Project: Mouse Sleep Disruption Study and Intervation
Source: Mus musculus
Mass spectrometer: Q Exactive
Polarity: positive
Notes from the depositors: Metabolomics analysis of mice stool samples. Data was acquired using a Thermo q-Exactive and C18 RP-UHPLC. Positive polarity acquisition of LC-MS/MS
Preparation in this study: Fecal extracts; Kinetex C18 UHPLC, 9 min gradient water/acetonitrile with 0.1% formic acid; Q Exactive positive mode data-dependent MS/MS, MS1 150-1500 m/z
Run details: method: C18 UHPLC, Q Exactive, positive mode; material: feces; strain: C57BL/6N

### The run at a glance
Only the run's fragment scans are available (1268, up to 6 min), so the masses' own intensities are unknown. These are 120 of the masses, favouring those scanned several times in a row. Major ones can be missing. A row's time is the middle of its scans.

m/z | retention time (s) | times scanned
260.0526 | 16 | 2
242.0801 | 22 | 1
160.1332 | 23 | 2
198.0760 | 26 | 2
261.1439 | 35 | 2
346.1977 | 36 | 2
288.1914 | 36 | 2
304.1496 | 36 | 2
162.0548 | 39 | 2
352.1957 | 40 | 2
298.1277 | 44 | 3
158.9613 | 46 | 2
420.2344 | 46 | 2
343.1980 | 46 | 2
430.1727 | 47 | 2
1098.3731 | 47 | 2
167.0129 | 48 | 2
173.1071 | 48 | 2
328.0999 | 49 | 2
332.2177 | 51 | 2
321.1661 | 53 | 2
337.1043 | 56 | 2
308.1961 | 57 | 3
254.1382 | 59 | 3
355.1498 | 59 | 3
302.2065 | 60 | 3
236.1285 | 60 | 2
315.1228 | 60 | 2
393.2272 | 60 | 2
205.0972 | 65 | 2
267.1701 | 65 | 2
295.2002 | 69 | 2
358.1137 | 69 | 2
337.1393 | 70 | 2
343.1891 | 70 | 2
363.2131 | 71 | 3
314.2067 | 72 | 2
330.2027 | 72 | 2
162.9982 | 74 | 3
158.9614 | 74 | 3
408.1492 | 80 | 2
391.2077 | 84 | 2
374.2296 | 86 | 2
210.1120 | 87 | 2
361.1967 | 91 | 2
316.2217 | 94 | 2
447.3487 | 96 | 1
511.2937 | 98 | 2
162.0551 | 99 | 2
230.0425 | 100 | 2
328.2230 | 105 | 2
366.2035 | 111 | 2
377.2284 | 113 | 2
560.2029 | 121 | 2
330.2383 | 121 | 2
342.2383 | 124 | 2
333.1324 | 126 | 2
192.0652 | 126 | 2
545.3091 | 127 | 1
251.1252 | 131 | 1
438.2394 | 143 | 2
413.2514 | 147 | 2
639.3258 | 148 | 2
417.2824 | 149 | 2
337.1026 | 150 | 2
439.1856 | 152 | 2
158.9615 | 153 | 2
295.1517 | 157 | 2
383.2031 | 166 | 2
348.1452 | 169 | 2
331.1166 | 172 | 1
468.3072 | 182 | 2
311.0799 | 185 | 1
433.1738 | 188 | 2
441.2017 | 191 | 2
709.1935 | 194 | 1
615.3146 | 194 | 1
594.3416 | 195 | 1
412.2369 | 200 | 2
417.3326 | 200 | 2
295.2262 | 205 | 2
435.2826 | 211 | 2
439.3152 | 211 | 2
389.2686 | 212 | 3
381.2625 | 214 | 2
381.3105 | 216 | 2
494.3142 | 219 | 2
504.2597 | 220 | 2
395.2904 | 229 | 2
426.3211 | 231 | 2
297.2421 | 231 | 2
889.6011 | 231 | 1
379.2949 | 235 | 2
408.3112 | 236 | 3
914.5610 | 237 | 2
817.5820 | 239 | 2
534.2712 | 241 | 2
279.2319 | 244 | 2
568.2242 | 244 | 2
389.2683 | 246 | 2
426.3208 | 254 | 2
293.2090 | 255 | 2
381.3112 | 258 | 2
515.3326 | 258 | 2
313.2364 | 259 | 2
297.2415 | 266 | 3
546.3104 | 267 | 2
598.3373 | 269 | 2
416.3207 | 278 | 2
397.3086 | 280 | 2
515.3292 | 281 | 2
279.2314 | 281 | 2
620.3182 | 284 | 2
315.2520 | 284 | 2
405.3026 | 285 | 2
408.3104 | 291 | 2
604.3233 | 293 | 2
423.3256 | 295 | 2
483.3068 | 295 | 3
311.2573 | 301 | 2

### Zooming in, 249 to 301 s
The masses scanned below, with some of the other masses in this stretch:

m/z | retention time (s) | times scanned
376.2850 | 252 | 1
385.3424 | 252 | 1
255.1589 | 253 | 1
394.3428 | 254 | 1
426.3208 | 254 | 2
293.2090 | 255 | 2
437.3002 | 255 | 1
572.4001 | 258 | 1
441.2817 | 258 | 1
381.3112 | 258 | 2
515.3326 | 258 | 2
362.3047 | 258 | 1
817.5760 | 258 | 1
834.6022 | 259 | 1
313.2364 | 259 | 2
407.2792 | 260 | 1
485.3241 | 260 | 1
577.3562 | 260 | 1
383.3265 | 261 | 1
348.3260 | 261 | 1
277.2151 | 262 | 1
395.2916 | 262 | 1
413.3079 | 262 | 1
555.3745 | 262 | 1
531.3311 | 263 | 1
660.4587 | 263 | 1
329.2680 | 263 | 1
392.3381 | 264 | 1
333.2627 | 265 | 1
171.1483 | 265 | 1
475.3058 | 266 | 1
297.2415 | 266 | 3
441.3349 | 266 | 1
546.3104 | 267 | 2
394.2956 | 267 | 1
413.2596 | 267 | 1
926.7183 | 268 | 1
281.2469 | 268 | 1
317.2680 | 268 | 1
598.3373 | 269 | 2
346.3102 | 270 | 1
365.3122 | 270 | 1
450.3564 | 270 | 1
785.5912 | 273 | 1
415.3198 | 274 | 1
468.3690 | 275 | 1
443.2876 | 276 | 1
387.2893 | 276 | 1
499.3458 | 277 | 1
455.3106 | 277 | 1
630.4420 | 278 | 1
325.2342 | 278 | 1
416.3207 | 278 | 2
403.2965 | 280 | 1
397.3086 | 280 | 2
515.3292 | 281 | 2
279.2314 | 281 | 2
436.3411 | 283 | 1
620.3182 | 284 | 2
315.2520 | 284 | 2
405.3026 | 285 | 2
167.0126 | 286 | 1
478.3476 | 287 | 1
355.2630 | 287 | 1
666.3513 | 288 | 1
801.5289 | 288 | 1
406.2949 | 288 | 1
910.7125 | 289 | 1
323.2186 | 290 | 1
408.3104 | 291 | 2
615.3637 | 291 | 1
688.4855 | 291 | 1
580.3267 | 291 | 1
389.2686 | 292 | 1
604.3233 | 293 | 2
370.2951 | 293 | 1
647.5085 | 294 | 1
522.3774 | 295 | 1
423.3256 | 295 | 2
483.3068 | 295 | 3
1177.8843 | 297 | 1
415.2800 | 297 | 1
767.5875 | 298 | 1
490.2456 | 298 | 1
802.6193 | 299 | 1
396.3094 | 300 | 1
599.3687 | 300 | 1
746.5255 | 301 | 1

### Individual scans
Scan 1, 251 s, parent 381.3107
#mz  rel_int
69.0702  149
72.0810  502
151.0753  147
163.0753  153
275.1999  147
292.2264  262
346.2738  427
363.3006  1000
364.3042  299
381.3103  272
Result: Ion C22H41N2O3+, likely [M+H]+ of C22H40N2O3; structure open. Confidence 0.95.
Assigned peaks: 381.3103: C22H41N2O3+ precursor; 363.3006: C22H39N2O2+ (H2O lost); 346.2738: C22H36NO2+ (H2O + NH3 lost); 292.2264: C18H30NO2+ (C4H11NO lost); 163.0753: C10H11O2+; 151.0753: C9H11O2+; 72.0810: C4H10N+; 69.0702: C5H9+

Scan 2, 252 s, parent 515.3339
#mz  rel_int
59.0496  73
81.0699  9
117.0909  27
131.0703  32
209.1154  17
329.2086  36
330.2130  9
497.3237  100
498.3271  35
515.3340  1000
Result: Ion C29H48NaO6+, likely [M+Na]+ of C29H48O6; structure open. Confidence 0.79.
Assigned peaks: 515.3340: C29H48NaO6+ precursor; 497.3237: C29H46NaO5+ (H2O lost); 329.2086: C19H30NaO3+; 209.1154: C10H18NaO3+; 131.0703: C6H11O3+; 117.0909: C6H13O2+; 81.0699: C6H9+; 59.0496: C3H7O+

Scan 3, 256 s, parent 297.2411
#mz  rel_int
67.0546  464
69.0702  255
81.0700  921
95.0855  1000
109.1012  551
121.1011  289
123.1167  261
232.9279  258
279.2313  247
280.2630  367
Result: A weak lead: FA 18:1;O2, C18H34O4, [M+H-H2O]+. Confidence 0.55.
Assigned peaks: 279.2313: C18H31O2+ (H2O lost); 123.1167: C9H15+; 121.1011: C9H13+; 109.1012: C8H13+; 95.0855: C7H11+; 81.0700: C6H9+; 69.0702: C5H9+; 67.0546: C5H7+

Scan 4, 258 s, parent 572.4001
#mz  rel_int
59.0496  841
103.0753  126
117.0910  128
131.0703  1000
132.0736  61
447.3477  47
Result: Ion C27H58NO11+, likely [M+NH4]+ of C27H54O11; structure open. Confidence 0.98.
Assigned peaks: 131.0703: C6H11O3+; 117.0910: C6H13O2+; 103.0753: C5H11O2+; 59.0496: C3H7O+
Possible structures for C27H54O11 [M+NH4]+ (probability): CC(O)COC(C)COC(C)COC(C)COC(C)COC(C)COC(C)COC(C)COC(C)C(=O)O (in silico), p=0.10; CC(O)COC(C)COC(C)COC(C)C(=O)OC(C)COC(C)COC(C)COC(C)COC(C)CO, p=0.08; CC(O)COC(C)COC(C)COC(C)COC(C)COC(C)COC(C)COC(C)COCCC(=O)O, p=0.07; not listed, p=0.75

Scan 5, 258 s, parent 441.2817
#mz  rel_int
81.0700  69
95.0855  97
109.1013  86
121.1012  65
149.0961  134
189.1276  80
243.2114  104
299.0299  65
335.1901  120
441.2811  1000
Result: Low-mass fragments fit 121.1012 C9H13+, 109.1013 C8H13+, 95.0855 C7H11+, 81.0700 C6H9+. No formula scored well. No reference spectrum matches.

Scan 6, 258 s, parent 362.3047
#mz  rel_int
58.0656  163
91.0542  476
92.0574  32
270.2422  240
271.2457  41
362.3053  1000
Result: Likely C[N+](C)(CCCCCCCCCCCCCC(=O)O)Cc1ccccc1 or a close isomer (C23H40NO2, [M]+). Confidence 0.77. Likely class: Benzene and substituted derivatives.
Assigned peaks: 362.3053: C23H40NO2+ precursor; 270.2422: C16H32NO2+ (C7H8 lost); 91.0542: C7H7+; 58.0656: C3H8N+

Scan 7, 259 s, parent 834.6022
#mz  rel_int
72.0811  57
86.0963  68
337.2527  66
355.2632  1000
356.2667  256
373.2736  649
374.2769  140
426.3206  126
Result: The ion is C48H84NO10+. Confidence 0.95.
Assigned peaks: 426.3206: C24H44NO5+; 373.2736: C24H37O3+; 355.2632: C24H35O2+; 337.2527: C24H33O+

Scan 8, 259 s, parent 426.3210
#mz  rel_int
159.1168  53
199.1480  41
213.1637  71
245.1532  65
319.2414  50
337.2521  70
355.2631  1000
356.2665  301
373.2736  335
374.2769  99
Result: [M+NH4]+, C24H40O5, CC(CCC(=O)O)C1CCC2C3C(O)CC4CC(O)CCC4(C)C3CC(O)C12C, cholic acid [level 2]. Belongs to Steroids and steroid derivatives.
Assigned peaks: 373.2736: C24H37O3+ (2 H2O + NH3 lost); 355.2631: C24H35O2+; 337.2521: C24H33O+; 213.1637: C16H21+; 199.1480: C15H19+; 159.1168: C12H15+

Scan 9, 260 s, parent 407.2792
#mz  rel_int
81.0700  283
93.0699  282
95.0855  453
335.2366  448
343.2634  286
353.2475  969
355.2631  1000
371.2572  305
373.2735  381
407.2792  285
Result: The ion is C24H39O5+. Confidence 1.00.
Assigned peaks: 407.2792: C24H39O5+ precursor; 371.2572: C24H35O3+ (2 H2O lost); 353.2475: C24H33O2+ (3 H2O lost); 343.2634: C23H35O2+ (CH2O2 + H2O lost); 335.2366: C24H31O+; 95.0855: C7H11+; 93.0699: C7H9+; 81.0700: C6H9+

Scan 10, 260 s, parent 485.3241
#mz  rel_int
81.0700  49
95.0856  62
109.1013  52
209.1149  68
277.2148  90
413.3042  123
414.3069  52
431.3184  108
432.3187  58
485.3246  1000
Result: Low-mass fragments fit 109.1013 C8H13+, 95.0856 C7H11+, 81.0700 C6H9+. No formula scored well. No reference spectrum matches.

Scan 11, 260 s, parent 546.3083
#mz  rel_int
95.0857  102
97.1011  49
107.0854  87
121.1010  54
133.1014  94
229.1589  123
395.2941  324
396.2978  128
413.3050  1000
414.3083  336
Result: Ion formula probably C27H48NO8S+.

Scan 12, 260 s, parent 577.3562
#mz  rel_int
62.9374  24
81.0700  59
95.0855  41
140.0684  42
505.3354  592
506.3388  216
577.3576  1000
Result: Elutes with scan 4, and the two masses fit one molecule, C27H54O11, as [M+NH4]+ there and [M+Na]+ here. The ion is then C27H54NaO11+.
Assigned peaks: 577.3576: C27H54NaO11+ precursor; 95.0855: C7H11+; 81.0700: C6H9+
Possible structures for C27H54O11 [M+Na]+ (probability): CCCCCCCCOCCOCCOCCOCCOCCOCCOCCOCCOCCC(=O)O, p=0.32; not listed, p=0.68

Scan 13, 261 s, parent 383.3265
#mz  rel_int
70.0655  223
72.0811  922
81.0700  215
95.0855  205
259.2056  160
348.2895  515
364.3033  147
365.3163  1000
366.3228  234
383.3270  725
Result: Ion C22H43N2O3+, likely [M+H]+ of C22H42N2O3; structure open. Confidence 0.95.
Assigned peaks: 383.3270: C22H43N2O3+ precursor; 365.3163: C22H41N2O2+ (H2O lost); 348.2895: C22H38NO2+ (H2O + NH3 lost); 95.0855: C7H11+; 81.0700: C6H9+; 72.0811: C4H10N+; 70.0655: C4H8N+

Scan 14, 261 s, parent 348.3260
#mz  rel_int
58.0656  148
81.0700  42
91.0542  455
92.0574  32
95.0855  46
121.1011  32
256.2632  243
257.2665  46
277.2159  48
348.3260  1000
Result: Ion C23H42NO+, likely [M]+ of C23H42NO; structure open. Confidence 0.89. Likely class: Benzene and substituted derivatives.
Assigned peaks: 348.3260: C23H42NO+ precursor; 256.2632: C16H34NO+ (C7H8 lost); 121.1011: C9H13+; 95.0855: C7H11+; 91.0542: C7H7+; 81.0700: C6H9+; 58.0656: C3H8N+
Possible structures for C23H42NO [M]+ (probability): CCCCCCCCCCCCC(O)C[N+](C)(C)Cc1ccccc1 (in silico), p=0.08; CC(O)CCCCCCCCCCCC[N+](C)(C)Cc1ccccc1 (in silico), p=0.03; not listed, p=0.89

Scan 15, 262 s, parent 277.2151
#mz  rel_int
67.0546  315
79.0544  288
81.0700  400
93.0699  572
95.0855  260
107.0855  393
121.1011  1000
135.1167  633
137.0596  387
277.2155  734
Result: The ion is C18H29O2+. Confidence 1.00.
Assigned peaks: 277.2155: C18H29O2+ precursor; 137.0596: C8H9O2+; 135.1167: C10H15+; 121.1011: C9H13+; 107.0855: C8H11+; 95.0855: C7H11+; 93.0699: C7H9+; 81.0700: C6H9+; 79.0544: C6H7+; 67.0546: C5H7+

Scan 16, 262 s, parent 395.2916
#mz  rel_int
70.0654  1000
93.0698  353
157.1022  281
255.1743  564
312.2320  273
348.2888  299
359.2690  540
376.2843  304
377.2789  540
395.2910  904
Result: Ion formula probably C22H39N2O4+. This scan alone may not settle the call. Confidence 0.74.
Assigned peaks: 395.2910: C22H39N2O4+ precursor; 377.2789: C22H37N2O3+ (H2O lost); 359.2690: C22H35N2O2+ (2 H2O lost); 312.2320: C21H30NO+; 93.0698: C7H9+; 70.0654: C4H8N+

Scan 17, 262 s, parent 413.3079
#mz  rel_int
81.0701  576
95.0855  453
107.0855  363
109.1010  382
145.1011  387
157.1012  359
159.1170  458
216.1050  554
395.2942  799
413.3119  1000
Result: Low-mass fragments fit 159.1170 C12H15+, 157.1012 C12H13+, 145.1011 C11H13+, 109.1010 C8H13+, 107.0855 C8H11+, 95.0855 C7H11+, 81.0701 C6H9+. No formula scored well. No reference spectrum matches.

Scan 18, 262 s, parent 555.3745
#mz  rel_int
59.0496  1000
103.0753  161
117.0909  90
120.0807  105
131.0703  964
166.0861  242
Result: Elutes with scan 4, and together they fit one molecule, C27H54O11, as [M+NH4]+ there and [M+H]+ here. Going by this scan only: Low-mass fragments fit 120.0807 C8H10N+, 59.0496 C3H7O+. Candidate ion formulas, none certain: C28H51N4O7+ 0.18. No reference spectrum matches.

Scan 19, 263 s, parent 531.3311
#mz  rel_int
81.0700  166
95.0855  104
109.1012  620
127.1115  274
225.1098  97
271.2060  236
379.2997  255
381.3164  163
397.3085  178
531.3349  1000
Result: Ion formula probably C31H47O7+. Confidence 0.55.
Assigned peaks: 531.3349: C31H47O7+ precursor; 397.3085: C27H41O2+; 381.3164: C27H41O+; 379.2997: C27H39O+; 271.2060: C19H27O+; 127.1115: C8H15O+; 109.1012: C8H13+; 95.0855: C7H11+; 81.0700: C6H9+

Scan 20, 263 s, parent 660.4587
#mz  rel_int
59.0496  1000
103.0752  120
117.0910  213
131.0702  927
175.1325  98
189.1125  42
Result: Candidate ion formulas, none certain: C35H67NO8P+ 0.64. If right, neutral C35H66NO8P, [M+H]+. If C35H67NO8P+: peaks explained: 189.1125 C9H17O4+, 175.1325 C9H19O3+, 131.0702 C6H11O3+, 117.0910 C6H13O2+, 103.0752 C5H11O2+, 59.0496 C3H7O+. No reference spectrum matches.

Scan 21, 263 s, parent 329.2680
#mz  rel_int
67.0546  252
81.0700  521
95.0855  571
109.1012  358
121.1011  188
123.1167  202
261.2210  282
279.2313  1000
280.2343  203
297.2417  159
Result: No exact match. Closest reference: FA 18:1;O methyl ester ([M+H-H2O]+ 295.2632), shifted by +34.0055 (+H2O2). Ion formula C19H37O4+. Suggests two hydroxyls across a double bond. Treat the relationship as a lead only.
Assigned peaks: 297.2417: C18H33O3+ (CH4O lost); 279.2313: C18H31O2+; 123.1167: C9H15+; 121.1011: C9H13+; 109.1012: C8H13+; 95.0855: C7H11+; 81.0700: C6H9+; 67.0546: C5H7+

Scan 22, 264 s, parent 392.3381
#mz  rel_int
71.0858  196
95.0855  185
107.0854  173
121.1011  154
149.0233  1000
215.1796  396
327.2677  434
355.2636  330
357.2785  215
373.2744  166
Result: Low-mass fragments fit 121.1011 C9H13+, 107.0854 C8H11+, 95.0855 C7H11+, 71.0858 C5H11+. No formula scored well. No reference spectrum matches.

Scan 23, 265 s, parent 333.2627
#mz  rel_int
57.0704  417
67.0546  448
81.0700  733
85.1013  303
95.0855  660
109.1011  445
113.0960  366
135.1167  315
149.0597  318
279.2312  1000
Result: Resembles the [M+H]+ spectrum of FA 18:1;O2 (m/z 315.2530); the precursor differs by +H2O. That gives C18H37O5+. Suggests water added: a hydrated form, or a less dehydrated ion of the same compound. The link is tentative.
Assigned peaks: 279.2312: C18H31O2+ (3 H2O lost); 135.1167: C10H15+; 113.0960: C7H13O+; 109.1011: C8H13+; 95.0855: C7H11+; 85.1013: C6H13+; 81.0700: C6H9+; 67.0546: C5H7+; 57.0704: C4H9+

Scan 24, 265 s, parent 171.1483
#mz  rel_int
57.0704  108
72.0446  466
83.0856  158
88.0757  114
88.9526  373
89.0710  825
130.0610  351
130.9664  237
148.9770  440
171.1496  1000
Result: [M+H]+ of C9H18N2O, probably 3-Cyclohexyl-1,1-dimethylurea, CN(C)C(=O)NC1CCCCC1. Confidence 0.73.
Assigned peaks: 171.1496: C9H19N2O+ precursor; 89.0710: C3H9N2O+ (C6H10 lost); 88.0757: C4H10NO+ (C5H9N lost); 83.0856: C6H11+ (C3H8N2O lost); 72.0446: C3H6NO+ (C6H13N lost); 57.0704: C4H9+
Possible structures for C9H18N2O [M+H]+ (probability): 3-Cyclohexyl-1,1-dimethylurea, CN(C)C(=O)NC1CCCCC1, p=0.73; not listed, p=0.27

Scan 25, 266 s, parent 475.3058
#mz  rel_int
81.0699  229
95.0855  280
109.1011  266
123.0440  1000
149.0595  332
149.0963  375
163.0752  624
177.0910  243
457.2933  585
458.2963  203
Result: Candidate ion formulas, none certain: C28H43O6+ 0.81; C29H39N4O2+ 0.08. If C28H43O6+: assigned ions: 457.2933 C28H41O5+, 177.0910 C11H13O2+, 163.0752 C10H11O2+, 149.0963 C10H13O+, 149.0595 C9H9O2+, 123.0440 C7H7O2+, 109.1011 C8H13+, 95.0855 C7H11+, 81.0699 C6H9+. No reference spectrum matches.

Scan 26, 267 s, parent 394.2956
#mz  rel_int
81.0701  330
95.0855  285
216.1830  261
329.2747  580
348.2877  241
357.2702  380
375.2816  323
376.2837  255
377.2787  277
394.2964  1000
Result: Ion formula probably C23H40NO4+. This scan alone may not settle the call. Confidence 0.66.
Assigned peaks: 394.2964: C23H40NO4+ precursor; 376.2837: C23H38NO3+ (H2O lost); 348.2877: C22H38NO2+ (CH2O2 lost); 95.0855: C7H11+; 81.0701: C6H9+

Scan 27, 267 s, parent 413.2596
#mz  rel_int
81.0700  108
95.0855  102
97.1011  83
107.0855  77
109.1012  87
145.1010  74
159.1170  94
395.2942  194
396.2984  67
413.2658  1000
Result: Low-mass fragments fit 159.1170 C12H15+, 145.1010 C11H13+, 109.1012 C8H13+, 107.0855 C8H11+, 97.1011 C7H13+, 95.0855 C7H11+, 81.0700 C6H9+. No formula scored well. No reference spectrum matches.

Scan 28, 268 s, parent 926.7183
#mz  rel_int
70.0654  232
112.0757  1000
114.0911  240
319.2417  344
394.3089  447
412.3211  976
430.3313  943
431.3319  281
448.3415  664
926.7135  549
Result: Ion formula probably C55H96N3O8+. Confidence 0.56.
Assigned peaks: 926.7135: C55H96N3O8+ precursor; 448.3415: C27H46NO4+; 430.3313: C27H44NO3+; 412.3211: C27H42NO2+; 394.3089: C27H40NO+; 319.2417: C24H31+; 114.0911: C6H12NO+; 112.0757: C6H10NO+; 70.0654: C4H8N+
Possible structures for C55H95N3O8 [M+H]+ (probability): CC(CCC(=O)NCCCCNCCCNC(=O)CCC(C)C1CCC2C3C(O)CC4CC(O)CCC4(C)C3CC(O)C12C)C1CCC2C3C(O)CC4CC(O)CCC4(C)C3CC(O)C12C, p=0.45; not listed, p=0.55

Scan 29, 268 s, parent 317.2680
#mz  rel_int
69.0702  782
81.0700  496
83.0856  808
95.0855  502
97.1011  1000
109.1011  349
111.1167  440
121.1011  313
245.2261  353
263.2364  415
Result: Likely 9,10-Dihydroxystearic acid, CCCCCCCCC(O)C(O)CCCCCCCC(=O)O or a close isomer (C18H36O4, [M+H]+). Confidence 0.84. Likely class: Fatty Acyls.
Assigned peaks: 263.2364: C18H31O+ (3 H2O lost); 245.2261: C18H29+; 121.1011: C9H13+; 111.1167: C8H15+; 109.1011: C8H13+; 97.1011: C7H13+; 95.0855: C7H11+; 83.0856: C6H11+; 81.0700: C6H9+; 69.0702: C5H9+

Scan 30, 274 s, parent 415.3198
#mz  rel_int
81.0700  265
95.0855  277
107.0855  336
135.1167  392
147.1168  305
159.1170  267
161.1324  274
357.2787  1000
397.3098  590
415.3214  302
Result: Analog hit: Methyl Deoxycholate | COC(=O)CCC(C)C1CCC2C3CCC4CC(O)CCC4(C)C3CC(O)C12C | [M+H-H2O]+ | delta +26.0157 | +C2H2. Ion formula C27H43O3+. Most simply C2H2 more (two carbons and a double bond), position undetermined. The formula is firmer than the structure.
Assigned peaks: 415.3214: C27H43O3+ precursor; 397.3098: C27H41O2+ (H2O lost); 357.2787: C24H37O2+ (C3H6O lost); 161.1324: C12H17+; 159.1170: C12H15+; 147.1168: C11H15+; 135.1167: C10H15+; 107.0855: C8H11+; 95.0855: C7H11+; 81.0700: C6H9+

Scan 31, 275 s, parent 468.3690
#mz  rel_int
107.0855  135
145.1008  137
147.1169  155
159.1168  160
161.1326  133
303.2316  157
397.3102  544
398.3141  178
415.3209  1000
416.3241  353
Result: [M+NH4]+ of C27H46O5, probably trihydroxycholestanoic acid, CC(CCCC(C)C1CCC2C3C(O)CC4CC(O)CCC4(C)C3CC(O)C12C)C(=O)O. Confidence 0.75. Likely class: Steroids and steroid derivatives.
Assigned peaks: 415.3209: C27H43O3+ (2 H2O + NH3 lost); 397.3102: C27H41O2+; 161.1326: C12H17+; 159.1168: C12H15+; 147.1169: C11H15+; 145.1008: C11H13+; 107.0855: C8H11+
Possible structures for C27H46O5 [M+NH4]+ (probability): trihydroxycholestanoic acid, CC(CCCC(C)C1CCC2C3C(O)CC4CC(O)CCC4(C)C3CC(O)C12C)C(=O)O, p=0.75; CC(CCCC(C)C1CC(O)C2C3C(O)CC4CC(O)CCC4(C)C3CCC12C)C(=O)O, p=0.03; not listed, p=0.22

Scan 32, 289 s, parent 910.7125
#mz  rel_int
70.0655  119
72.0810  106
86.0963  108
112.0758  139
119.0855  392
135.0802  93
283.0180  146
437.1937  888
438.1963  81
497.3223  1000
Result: Low-mass fragments fit 119.0855 C9H11+, 112.0758 C6H10NO+, 86.0963 C5H12N+, 72.0810 C4H10N+, 70.0655 C4H8N+. No formula scored well. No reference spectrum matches.

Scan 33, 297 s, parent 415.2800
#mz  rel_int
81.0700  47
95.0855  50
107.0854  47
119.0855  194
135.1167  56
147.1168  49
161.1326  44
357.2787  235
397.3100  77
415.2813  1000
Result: [M+Na]+ of C24H40O4; best candidate, uncertain: Deoxycholic acid, CC(CCC(=O)O)C1CCC2C3CCC4CC(O)CCC4(C)C3CC(O)C12C. Confidence 0.62.
Assigned peaks: 415.2813: C24H40NaO4+ precursor; 357.2787: C24H37O2+; 161.1326: C12H17+; 147.1168: C11H15+; 135.1167: C10H15+; 119.0855: C9H11+; 107.0854: C8H11+; 95.0855: C7H11+; 81.0700: C6H9+
Possible structures for C24H40O4 [M+Na]+ (probability): Deoxycholic acid, CC(CCC(=O)O)C1CCC2C3CCC4CC(O)CCC4(C)C3CC(O)C12C, p=0.62; not listed, p=0.38

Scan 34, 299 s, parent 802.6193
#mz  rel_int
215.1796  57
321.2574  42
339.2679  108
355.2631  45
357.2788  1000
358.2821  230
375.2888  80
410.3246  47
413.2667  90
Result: Elutes with scan 33, and the two masses fit one molecule, C24H40O4, as [M+Na]+ there and [2M+NH4]+ here. So this ion is probably C48H84NO8+.
Assigned peaks: 413.2667: C26H37O4+; 410.3246: C24H44NO4+; 375.2888: C24H39O3+; 357.2788: C24H37O2+; 355.2631: C24H35O2+; 339.2679: C24H35O+; 321.2574: C24H33+; 215.1796: C16H23+

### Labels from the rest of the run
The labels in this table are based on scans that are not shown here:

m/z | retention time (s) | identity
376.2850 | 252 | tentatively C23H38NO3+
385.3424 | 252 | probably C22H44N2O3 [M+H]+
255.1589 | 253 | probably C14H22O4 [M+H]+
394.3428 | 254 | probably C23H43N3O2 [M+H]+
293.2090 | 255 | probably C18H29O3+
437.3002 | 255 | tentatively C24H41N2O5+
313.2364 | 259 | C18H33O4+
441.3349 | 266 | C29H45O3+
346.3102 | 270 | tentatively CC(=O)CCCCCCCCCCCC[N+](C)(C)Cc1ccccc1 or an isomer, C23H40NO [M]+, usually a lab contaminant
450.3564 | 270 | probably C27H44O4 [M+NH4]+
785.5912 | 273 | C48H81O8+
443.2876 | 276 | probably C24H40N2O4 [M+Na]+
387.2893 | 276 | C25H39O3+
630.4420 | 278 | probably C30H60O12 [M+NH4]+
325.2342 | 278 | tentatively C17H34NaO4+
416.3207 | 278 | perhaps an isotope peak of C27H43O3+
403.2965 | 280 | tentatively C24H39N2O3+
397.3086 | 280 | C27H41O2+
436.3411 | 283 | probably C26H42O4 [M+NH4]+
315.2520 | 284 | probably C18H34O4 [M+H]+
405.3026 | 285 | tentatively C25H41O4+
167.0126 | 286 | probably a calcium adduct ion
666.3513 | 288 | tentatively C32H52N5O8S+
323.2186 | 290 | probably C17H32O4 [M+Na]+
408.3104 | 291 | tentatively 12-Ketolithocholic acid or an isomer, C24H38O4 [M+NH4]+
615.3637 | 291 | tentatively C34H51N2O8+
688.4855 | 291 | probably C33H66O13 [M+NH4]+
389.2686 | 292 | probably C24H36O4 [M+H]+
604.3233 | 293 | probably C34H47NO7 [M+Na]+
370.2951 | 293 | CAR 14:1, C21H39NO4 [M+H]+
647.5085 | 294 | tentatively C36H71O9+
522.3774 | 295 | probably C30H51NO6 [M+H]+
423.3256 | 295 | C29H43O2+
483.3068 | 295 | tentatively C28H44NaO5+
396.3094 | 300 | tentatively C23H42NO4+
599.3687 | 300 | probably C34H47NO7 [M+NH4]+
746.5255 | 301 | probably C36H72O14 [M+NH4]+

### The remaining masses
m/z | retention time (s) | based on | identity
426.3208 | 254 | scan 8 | putatively cholic acid, C24H40O5 [M+NH4]+
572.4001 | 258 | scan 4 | probably C27H54O11 [M+NH4]+
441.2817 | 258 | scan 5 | unknown
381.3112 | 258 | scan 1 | probably C22H40N2O3 [M+H]+
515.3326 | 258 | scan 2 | probably C29H48O6 [M+Na]+
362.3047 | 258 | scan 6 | likely C[N+](C)(CCCCCCCCCCCCCC(=O)O)Cc1ccccc1 or an isomer, C23H40NO2 [M]+
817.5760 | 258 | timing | probably [2M+H]+ of the molecule that gives 426.3208 (putatively cholic acid)
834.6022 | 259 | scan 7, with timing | probably [2M+NH4]+ of the molecule that gives 426.3208 (putatively cholic acid)
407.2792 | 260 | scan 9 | C24H39O5+
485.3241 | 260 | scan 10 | unknown
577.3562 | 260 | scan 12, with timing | probably [M+Na]+ of the molecule that gives 572.4001 (C27H54O11)
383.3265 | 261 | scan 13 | probably C22H42N2O3 [M+H]+
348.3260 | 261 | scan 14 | probably C23H42NO [M]+
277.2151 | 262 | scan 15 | C18H29O2+
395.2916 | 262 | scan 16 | tentatively C22H39N2O4+
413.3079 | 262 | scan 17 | unknown
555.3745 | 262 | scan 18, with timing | probably [M+H]+ of the molecule that gives 572.4001 (C27H54O11)
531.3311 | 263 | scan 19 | tentatively C31H47O7+
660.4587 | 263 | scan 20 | unknown
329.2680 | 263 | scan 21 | C19H37O4+
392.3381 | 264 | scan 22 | unknown
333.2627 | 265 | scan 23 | C18H37O5+
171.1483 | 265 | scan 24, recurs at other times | likely 3-Cyclohexyl-1,1-dimethylurea, C9H18N2O [M+H]+ (perhaps background, or a peak's tail)
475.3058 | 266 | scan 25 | unknown
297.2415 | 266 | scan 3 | tentatively FA 18:1;O2, C18H34O4 [M+H-H2O]+
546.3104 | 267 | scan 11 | tentatively C27H48NO8S+
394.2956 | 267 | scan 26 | tentatively C23H40NO4+
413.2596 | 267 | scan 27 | unknown
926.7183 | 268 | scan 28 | tentatively C55H96N3O8+
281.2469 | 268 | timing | probably [M+H-2H2O]+ of the molecule that gives 317.2680 (likely 9,10-Dihydroxystearic acid or an isomer)
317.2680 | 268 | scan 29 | likely 9,10-Dihydroxystearic acid or an isomer, C18H36O4 [M+H]+
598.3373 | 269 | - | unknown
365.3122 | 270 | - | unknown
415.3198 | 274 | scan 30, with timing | probably [M+H-2H2O]+ of the molecule that gives 468.3690 (likely trihydroxycholestanoic acid)
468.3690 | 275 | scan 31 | likely trihydroxycholestanoic acid, C27H46O5 [M+NH4]+
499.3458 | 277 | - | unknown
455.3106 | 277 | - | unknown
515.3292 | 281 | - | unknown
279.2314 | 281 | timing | probably [M+H-2H2O]+ of the molecule that gives 315.2520 (C18H34O4)
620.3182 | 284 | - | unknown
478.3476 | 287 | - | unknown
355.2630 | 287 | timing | probably [M+H-2H2O]+ of the molecule that gives 408.3104 (tentatively 12-Ketolithocholic acid or an isomer)
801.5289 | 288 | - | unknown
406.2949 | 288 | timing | probably [M+NH4]+ of the molecule that gives 389.2686 (C24H36O4)
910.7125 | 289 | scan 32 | unknown
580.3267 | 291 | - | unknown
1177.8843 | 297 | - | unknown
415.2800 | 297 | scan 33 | tentatively Deoxycholic acid, C24H40O4 [M+Na]+
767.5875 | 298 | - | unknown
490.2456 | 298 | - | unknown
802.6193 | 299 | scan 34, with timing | probably [2M+NH4]+ of the molecule that gives 415.2800 (tentatively Deoxycholic acid)

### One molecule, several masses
- At 254 s, 3 masses probably come from one molecule, putatively cholic acid (C24H40O5): 426.3208 [M+NH4]+, 817.5760 [2M+H]+ and 834.6022 [2M+NH4]+.
- At 258 s, 3 masses probably come from one molecule, C27H54O11: 572.4001 [M+NH4]+, 555.3745 [M+H]+ and 577.3562 [M+Na]+.
- At 268 s, 2 masses probably come from one molecule, likely 9,10-Dihydroxystearic acid or an isomer (C18H36O4): 317.2680 [M+H]+ and 281.2469 [M+H-2H2O]+.
- At 275 s, 2 masses probably come from one molecule, likely trihydroxycholestanoic acid (C27H46O5): 468.3690 [M+NH4]+ and 415.3198 [M+H-2H2O]+.
- At 284 s, 2 masses probably come from one molecule, C18H34O4: 315.2520 [M+H]+ and 279.2314 [M+H-2H2O]+.
- At 291 s, 2 masses probably come from one molecule, tentatively 12-Ketolithocholic acid or an isomer (C24H38O4): 408.3104 [M+NH4]+ and 355.2630 [M+H-2H2O]+.
- At 292 s, 2 masses probably come from one molecule, C24H36O4: 389.2686 [M+H]+ and 406.2949 [M+NH4]+.
- At 297 s, 2 masses probably come from one molecule, tentatively Deoxycholic acid (C24H40O4): 415.2800 [M+Na]+ and 802.6193 [2M+NH4]+.